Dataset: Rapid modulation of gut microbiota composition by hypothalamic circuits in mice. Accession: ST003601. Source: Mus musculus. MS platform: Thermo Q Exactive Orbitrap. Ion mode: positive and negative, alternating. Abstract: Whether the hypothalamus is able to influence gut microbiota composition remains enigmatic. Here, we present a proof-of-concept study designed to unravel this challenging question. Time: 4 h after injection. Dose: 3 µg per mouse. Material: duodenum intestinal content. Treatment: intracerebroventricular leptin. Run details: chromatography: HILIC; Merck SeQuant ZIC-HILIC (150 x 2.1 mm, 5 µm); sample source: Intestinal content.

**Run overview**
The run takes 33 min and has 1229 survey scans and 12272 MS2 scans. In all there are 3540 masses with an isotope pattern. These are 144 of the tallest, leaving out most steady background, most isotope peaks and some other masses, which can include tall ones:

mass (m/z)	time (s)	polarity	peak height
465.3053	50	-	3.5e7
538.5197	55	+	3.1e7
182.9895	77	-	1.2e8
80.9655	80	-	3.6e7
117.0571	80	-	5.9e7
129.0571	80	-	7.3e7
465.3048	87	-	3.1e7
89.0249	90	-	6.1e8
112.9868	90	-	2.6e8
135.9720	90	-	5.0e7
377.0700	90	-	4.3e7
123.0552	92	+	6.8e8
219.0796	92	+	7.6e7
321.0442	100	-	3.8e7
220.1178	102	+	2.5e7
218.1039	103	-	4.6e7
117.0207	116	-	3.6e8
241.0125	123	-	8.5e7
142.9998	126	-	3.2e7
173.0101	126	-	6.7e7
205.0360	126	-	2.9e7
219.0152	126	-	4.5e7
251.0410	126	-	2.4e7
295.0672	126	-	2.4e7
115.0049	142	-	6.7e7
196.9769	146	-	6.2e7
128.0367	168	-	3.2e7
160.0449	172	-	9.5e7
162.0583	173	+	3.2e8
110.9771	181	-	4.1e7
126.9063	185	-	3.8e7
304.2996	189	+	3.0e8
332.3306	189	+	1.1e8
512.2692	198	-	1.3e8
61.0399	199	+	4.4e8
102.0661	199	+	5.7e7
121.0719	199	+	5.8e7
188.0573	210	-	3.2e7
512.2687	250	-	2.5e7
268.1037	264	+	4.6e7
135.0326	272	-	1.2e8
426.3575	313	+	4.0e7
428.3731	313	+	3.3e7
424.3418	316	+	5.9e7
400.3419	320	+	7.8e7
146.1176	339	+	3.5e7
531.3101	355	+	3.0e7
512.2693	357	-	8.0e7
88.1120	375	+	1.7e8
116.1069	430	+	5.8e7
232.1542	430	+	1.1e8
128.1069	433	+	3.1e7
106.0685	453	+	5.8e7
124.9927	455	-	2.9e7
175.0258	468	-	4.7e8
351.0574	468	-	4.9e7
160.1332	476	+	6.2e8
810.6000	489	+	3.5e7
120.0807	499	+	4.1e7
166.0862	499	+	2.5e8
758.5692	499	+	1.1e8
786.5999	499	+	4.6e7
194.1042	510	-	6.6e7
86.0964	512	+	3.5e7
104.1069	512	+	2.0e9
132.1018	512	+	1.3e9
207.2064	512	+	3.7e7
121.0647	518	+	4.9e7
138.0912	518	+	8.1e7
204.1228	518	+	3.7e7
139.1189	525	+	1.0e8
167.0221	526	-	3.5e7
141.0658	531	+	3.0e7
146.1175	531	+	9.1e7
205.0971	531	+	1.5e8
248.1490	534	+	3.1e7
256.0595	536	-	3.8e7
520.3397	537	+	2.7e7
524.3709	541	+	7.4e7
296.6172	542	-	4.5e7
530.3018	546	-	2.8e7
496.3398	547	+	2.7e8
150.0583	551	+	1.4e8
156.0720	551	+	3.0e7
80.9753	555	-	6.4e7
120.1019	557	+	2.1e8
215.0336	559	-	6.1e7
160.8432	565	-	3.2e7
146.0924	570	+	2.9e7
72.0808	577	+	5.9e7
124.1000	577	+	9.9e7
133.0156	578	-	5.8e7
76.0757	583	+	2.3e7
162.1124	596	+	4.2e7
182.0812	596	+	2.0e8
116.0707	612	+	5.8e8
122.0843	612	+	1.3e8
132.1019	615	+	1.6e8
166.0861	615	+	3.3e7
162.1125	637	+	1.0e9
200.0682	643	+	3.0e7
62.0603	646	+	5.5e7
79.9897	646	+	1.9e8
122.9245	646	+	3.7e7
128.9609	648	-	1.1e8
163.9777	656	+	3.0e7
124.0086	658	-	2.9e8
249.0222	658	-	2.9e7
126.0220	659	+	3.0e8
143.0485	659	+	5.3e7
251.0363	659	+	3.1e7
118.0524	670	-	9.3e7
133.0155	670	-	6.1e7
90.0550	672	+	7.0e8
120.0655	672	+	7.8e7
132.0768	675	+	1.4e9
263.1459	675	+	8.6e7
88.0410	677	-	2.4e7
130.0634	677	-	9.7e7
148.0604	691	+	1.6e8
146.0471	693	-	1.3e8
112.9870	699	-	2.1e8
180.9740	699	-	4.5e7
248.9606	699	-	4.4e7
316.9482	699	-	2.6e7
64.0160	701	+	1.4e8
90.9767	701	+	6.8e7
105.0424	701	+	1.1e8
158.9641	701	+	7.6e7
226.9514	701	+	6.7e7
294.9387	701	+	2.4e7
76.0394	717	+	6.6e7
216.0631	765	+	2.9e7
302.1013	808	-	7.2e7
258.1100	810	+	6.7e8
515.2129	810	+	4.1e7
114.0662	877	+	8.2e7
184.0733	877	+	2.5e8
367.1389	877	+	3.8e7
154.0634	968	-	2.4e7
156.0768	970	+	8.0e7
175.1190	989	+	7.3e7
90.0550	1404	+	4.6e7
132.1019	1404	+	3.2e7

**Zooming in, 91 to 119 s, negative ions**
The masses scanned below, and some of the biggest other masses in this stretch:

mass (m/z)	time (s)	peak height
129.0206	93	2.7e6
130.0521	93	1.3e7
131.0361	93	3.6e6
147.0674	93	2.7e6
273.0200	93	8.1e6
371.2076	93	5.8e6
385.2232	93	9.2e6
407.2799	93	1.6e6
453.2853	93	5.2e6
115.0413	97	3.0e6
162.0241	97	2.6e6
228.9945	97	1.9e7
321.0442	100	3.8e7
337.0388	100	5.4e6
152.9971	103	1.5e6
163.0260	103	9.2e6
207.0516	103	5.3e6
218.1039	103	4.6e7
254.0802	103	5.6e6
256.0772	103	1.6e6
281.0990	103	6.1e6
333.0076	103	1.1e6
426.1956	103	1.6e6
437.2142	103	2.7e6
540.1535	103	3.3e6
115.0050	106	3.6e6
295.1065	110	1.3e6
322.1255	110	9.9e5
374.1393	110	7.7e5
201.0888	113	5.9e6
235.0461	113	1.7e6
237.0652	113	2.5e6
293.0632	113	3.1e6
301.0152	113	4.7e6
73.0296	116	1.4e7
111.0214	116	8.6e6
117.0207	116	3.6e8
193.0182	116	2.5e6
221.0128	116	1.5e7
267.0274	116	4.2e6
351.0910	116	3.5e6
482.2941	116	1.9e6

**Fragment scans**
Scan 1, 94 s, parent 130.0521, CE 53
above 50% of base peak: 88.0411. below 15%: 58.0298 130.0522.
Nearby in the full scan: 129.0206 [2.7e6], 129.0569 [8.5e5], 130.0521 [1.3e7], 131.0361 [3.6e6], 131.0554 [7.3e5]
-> Losses from the precursor: C2H2O to 88.0411. By mass alone: 58.0298 C2H4NO-. No confident formula. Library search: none.

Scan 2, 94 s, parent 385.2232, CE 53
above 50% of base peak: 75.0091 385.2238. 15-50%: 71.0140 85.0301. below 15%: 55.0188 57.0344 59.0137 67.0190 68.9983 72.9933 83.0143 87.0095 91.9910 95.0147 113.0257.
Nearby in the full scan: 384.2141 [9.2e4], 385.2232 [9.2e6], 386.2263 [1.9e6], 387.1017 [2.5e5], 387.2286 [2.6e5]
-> Tentative composition C20H33O7-. (p = 0.67).
Annotated peaks:
  55.0188 C3H3O-
  57.0344 C3H5O-
  59.0137 C2H3O2-
  67.0190 C4H3O-
  68.9983 C3HO2-
  71.0140 C3H3O2-
  72.9933 C2HO3-
  75.0091 C2H3O3-
  83.0143 C4H3O2-
  85.0301 C4H5O2-
  87.0095 C3H3O3-
  95.0147 C5H3O2-
  385.2238 C20H33O7- (precursor)

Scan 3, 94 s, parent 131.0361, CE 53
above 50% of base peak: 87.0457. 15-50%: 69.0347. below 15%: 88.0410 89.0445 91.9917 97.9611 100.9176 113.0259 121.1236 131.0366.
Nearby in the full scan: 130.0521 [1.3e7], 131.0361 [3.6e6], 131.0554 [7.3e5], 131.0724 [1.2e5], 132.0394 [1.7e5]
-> Tentative composition C6H3N4-. This spectrum alone may not be enough to confirm it.

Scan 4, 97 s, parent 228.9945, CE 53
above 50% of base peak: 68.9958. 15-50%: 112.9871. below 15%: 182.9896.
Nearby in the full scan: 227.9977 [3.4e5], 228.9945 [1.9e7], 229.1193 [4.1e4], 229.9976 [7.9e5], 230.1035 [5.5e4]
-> Tentative composition C4H3F6O4-. (p = 0.84).
Annotated peaks:
  68.9958 CF3-
  182.9896 C3HF6O2- (CH2O2 lost)

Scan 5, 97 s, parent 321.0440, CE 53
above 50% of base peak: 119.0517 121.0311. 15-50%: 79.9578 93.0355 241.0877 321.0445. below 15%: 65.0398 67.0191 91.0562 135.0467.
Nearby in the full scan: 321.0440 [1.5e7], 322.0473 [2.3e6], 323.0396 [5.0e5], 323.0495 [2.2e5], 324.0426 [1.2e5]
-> The ion is C15H13O6S-.

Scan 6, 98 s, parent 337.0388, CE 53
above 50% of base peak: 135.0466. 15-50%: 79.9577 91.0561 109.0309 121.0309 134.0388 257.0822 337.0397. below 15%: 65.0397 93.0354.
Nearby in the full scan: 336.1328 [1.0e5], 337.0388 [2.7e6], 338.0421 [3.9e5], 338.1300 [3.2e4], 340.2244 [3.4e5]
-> Likely formula C15H14O7S ([M-H]-, ion C15H13O7S-).

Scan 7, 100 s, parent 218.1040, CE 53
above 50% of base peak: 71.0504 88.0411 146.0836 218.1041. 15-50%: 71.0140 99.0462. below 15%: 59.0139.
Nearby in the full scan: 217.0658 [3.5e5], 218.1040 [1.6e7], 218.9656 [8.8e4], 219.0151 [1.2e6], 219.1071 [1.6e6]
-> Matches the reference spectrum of pantothenic acid. Formula C9H17NO5, ion [M-H]-, structure CC(C)(CO)C(O)C(=O)NCCC(=O)O.
Annotated peaks:
  59.0139 C2H3O2- acetate or sugar cross-ring ion
  71.0140 C3H3O2-
  71.0504 C4H7O- (piece *C(C)(C)CO)
  88.0411 C3H6NO2-
  99.0462 C5H7O2-
  218.1041 C9H16NO5- (precursor)

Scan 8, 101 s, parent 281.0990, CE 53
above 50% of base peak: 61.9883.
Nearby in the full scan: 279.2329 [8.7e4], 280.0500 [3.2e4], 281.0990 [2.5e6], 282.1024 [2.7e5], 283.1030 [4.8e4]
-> Appears at about the same time as scan 7, and the two masses fit one molecule, C9H17NO5, as [M-H]- there and [M+NO3]- here. That would make the ion C9H17N2O8-.

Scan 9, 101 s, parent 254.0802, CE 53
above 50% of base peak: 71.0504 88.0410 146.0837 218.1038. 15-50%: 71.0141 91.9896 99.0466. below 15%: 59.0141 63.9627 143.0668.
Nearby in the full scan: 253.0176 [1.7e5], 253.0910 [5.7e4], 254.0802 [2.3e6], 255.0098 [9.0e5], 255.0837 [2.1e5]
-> Comes out with scan 7, and together they fit one molecule, C9H17NO5, as [M-H]- there and [M+Cl]- here. [M+Cl]- of C9H17NO5, probably pantothenic acid, CC(C)(CO)C(O)C(=O)NCCC(=O)O. (p = 0.86).
Chance of each structure for C9H17NO5 [M+Cl]-:
  pantothenic acid, CC(C)(CO)C(O)C(=O)NCCC(=O)O (0.86)
  none of these (0.14)
Annotated peaks:
  59.0141 C2H3O2- acetate or sugar cross-ring ion
  71.0141 C3H3O2-
  71.0504 C4H7O- (piece *C(C)(C)CO)
  88.0410 C3H6NO2-
  218.1038 C9H16NO5- (HCl lost)

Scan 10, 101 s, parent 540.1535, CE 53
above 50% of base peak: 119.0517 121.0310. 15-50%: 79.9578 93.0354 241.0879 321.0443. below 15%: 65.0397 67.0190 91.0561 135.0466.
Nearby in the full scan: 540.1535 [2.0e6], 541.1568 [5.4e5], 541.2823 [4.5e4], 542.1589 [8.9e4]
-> By mass alone: 67.0190 C4H3O-, 65.0397 C5H5-. No confident formula. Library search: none.

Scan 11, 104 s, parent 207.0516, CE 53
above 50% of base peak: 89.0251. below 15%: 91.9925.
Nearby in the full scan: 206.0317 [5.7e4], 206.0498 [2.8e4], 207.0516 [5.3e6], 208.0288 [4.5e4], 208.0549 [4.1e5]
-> Tentative composition C7H11O7-. This scan alone may not settle the call. (p = 0.81).
Annotated peaks:
  89.0251 C3H5O3-

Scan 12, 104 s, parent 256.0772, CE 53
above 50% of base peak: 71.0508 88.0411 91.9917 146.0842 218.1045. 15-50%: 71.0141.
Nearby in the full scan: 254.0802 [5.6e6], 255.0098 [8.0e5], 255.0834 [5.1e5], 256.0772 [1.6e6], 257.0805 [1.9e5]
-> [M+Cl]- of C9H17NO5, probably pantothenic acid, CC(C)(CO)C(O)C(=O)NCCC(=O)O. (p = 0.80) Class: Organooxygen compounds. What was isolated is the M+2 isotope of that ion.

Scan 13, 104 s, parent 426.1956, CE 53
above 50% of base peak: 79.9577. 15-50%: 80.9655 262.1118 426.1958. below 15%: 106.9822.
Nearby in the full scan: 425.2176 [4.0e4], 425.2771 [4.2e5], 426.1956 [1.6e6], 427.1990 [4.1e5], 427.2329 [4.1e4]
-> Candidate ion formulas, none certain: C21H32NO6S- 0.72. If right, neutral C21H33NO6S, [M-H]-. Assuming C21H32NO6S-: assigned product ions: 262.1118 C11H20NO4S-, 80.9655 HO3S-. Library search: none.

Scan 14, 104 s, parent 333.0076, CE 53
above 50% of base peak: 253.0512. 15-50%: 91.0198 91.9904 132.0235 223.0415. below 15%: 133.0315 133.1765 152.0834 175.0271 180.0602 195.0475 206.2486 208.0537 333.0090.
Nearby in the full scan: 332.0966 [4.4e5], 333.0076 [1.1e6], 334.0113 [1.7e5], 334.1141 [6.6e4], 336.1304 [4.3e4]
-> Losses from the precursor: SO3 to 253.0512. No confident formula. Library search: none.

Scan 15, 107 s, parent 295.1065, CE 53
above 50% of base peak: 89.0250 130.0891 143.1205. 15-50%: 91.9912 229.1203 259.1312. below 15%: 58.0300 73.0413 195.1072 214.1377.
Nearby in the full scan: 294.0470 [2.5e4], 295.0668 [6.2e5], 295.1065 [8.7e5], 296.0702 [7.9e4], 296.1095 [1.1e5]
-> Likely formula C11H20N2O5 ([M+Cl]-, ion C11H20ClN2O5-). Much of the strong signal is not assigned to this ion.

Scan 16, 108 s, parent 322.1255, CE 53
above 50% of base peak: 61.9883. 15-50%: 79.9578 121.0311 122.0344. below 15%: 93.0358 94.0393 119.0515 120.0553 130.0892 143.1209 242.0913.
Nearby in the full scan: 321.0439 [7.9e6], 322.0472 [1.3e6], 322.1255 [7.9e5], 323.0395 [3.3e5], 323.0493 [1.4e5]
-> Comes out with scan 15, and together they fit one molecule, C11H20N2O5, as [M+Cl]- there and [M+NO3]- here. Without that clue: Candidate ion formulas, none certain: C11H20N3O8- 0.23. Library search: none. The spectrum may be mixed.

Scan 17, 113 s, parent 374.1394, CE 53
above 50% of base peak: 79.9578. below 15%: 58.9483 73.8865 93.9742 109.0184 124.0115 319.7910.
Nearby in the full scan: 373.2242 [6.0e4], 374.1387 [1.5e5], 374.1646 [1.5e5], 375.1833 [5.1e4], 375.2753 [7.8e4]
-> Tentative composition C23H20NO4-. This scan alone may not settle the call. Much of the strong signal is not assigned to this ion. The spectrum may be mixed.

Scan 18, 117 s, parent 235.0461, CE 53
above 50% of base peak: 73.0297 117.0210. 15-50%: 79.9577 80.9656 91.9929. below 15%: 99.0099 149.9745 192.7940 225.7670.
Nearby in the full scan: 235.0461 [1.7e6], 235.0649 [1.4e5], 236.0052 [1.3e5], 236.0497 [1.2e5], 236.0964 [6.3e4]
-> Tentative composition C8H11O8-. This scan alone may not settle the call. Much of the strong signal is not assigned to this ion.

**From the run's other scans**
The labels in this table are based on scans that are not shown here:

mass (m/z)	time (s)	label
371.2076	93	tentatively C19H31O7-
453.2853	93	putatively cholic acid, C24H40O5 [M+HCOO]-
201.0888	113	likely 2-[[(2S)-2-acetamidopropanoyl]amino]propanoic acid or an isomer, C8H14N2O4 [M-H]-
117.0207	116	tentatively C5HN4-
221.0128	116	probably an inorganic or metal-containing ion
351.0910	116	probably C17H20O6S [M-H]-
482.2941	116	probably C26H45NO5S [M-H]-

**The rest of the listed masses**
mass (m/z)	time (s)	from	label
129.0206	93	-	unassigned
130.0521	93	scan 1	unassigned
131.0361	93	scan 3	tentatively C6H3N4-
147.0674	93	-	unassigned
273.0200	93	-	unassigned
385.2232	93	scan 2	tentatively C20H33O7-
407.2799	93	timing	probably [M-H]- of the molecule that gives 453.2853 (putatively cholic acid)
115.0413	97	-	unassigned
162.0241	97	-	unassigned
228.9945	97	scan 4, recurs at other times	tentatively C4H3F6O4- (perhaps background, or a peak's tail)
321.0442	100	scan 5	probably C15H13O6S-
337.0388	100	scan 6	probably C15H14O7S [M-H]-
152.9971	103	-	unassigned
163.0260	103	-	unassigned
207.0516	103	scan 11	tentatively C7H11O7-
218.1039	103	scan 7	putatively pantothenic acid, C9H17NO5 [M-H]-
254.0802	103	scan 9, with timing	probably [M+Cl]- of the molecule that gives 218.1039 (putatively pantothenic acid)
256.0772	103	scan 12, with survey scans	probably an isotope peak of 254.0802
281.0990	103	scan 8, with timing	probably [M+NO3]- of the molecule that gives 218.1039 (putatively pantothenic acid)
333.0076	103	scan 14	unassigned
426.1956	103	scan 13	unassigned
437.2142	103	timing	probably [2M-H]- of the molecule that gives 218.1039 (putatively pantothenic acid)
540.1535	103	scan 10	unassigned
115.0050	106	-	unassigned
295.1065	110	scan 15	probably C11H20N2O5 [M+Cl]- (the spectrum may be mixed)
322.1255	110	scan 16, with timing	probably [M+NO3]- of the molecule that gives 295.1065 (C11H20N2O5)
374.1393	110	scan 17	tentatively C23H20NO4- (the spectrum may be mixed)
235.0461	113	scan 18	tentatively C8H11O8- (the spectrum may be mixed)
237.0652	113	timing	probably [M+Cl]- of the molecule that gives 201.0888 (C8H14N2O4)
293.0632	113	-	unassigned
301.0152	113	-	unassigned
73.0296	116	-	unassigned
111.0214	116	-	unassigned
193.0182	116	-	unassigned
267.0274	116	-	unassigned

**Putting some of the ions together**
- At 93 s, 2 masses probably come from one molecule, putatively cholic acid (C24H40O5): 453.2853 [M+HCOO]- and 407.2799 [M-H]-.
- At 103 s, 4 masses probably come from one molecule, putatively pantothenic acid (C9H17NO5): 218.1039 [M-H]-, 254.0802 [M+Cl]-, 281.0990 [M+NO3]- and 437.2142 [2M-H]-.
- At 110 s, 2 masses probably come from one molecule, C11H20N2O5: 295.1065 [M+Cl]- and 322.1255 [M+NO3]-.
- At 113 s, 2 masses probably come from one molecule, likely 2-[[(2S)-2-acetamidopropanoyl]amino]propanoic acid or an isomer (C8H14N2O4): 201.0888 [M-H]- and 237.0652 [M+Cl]-.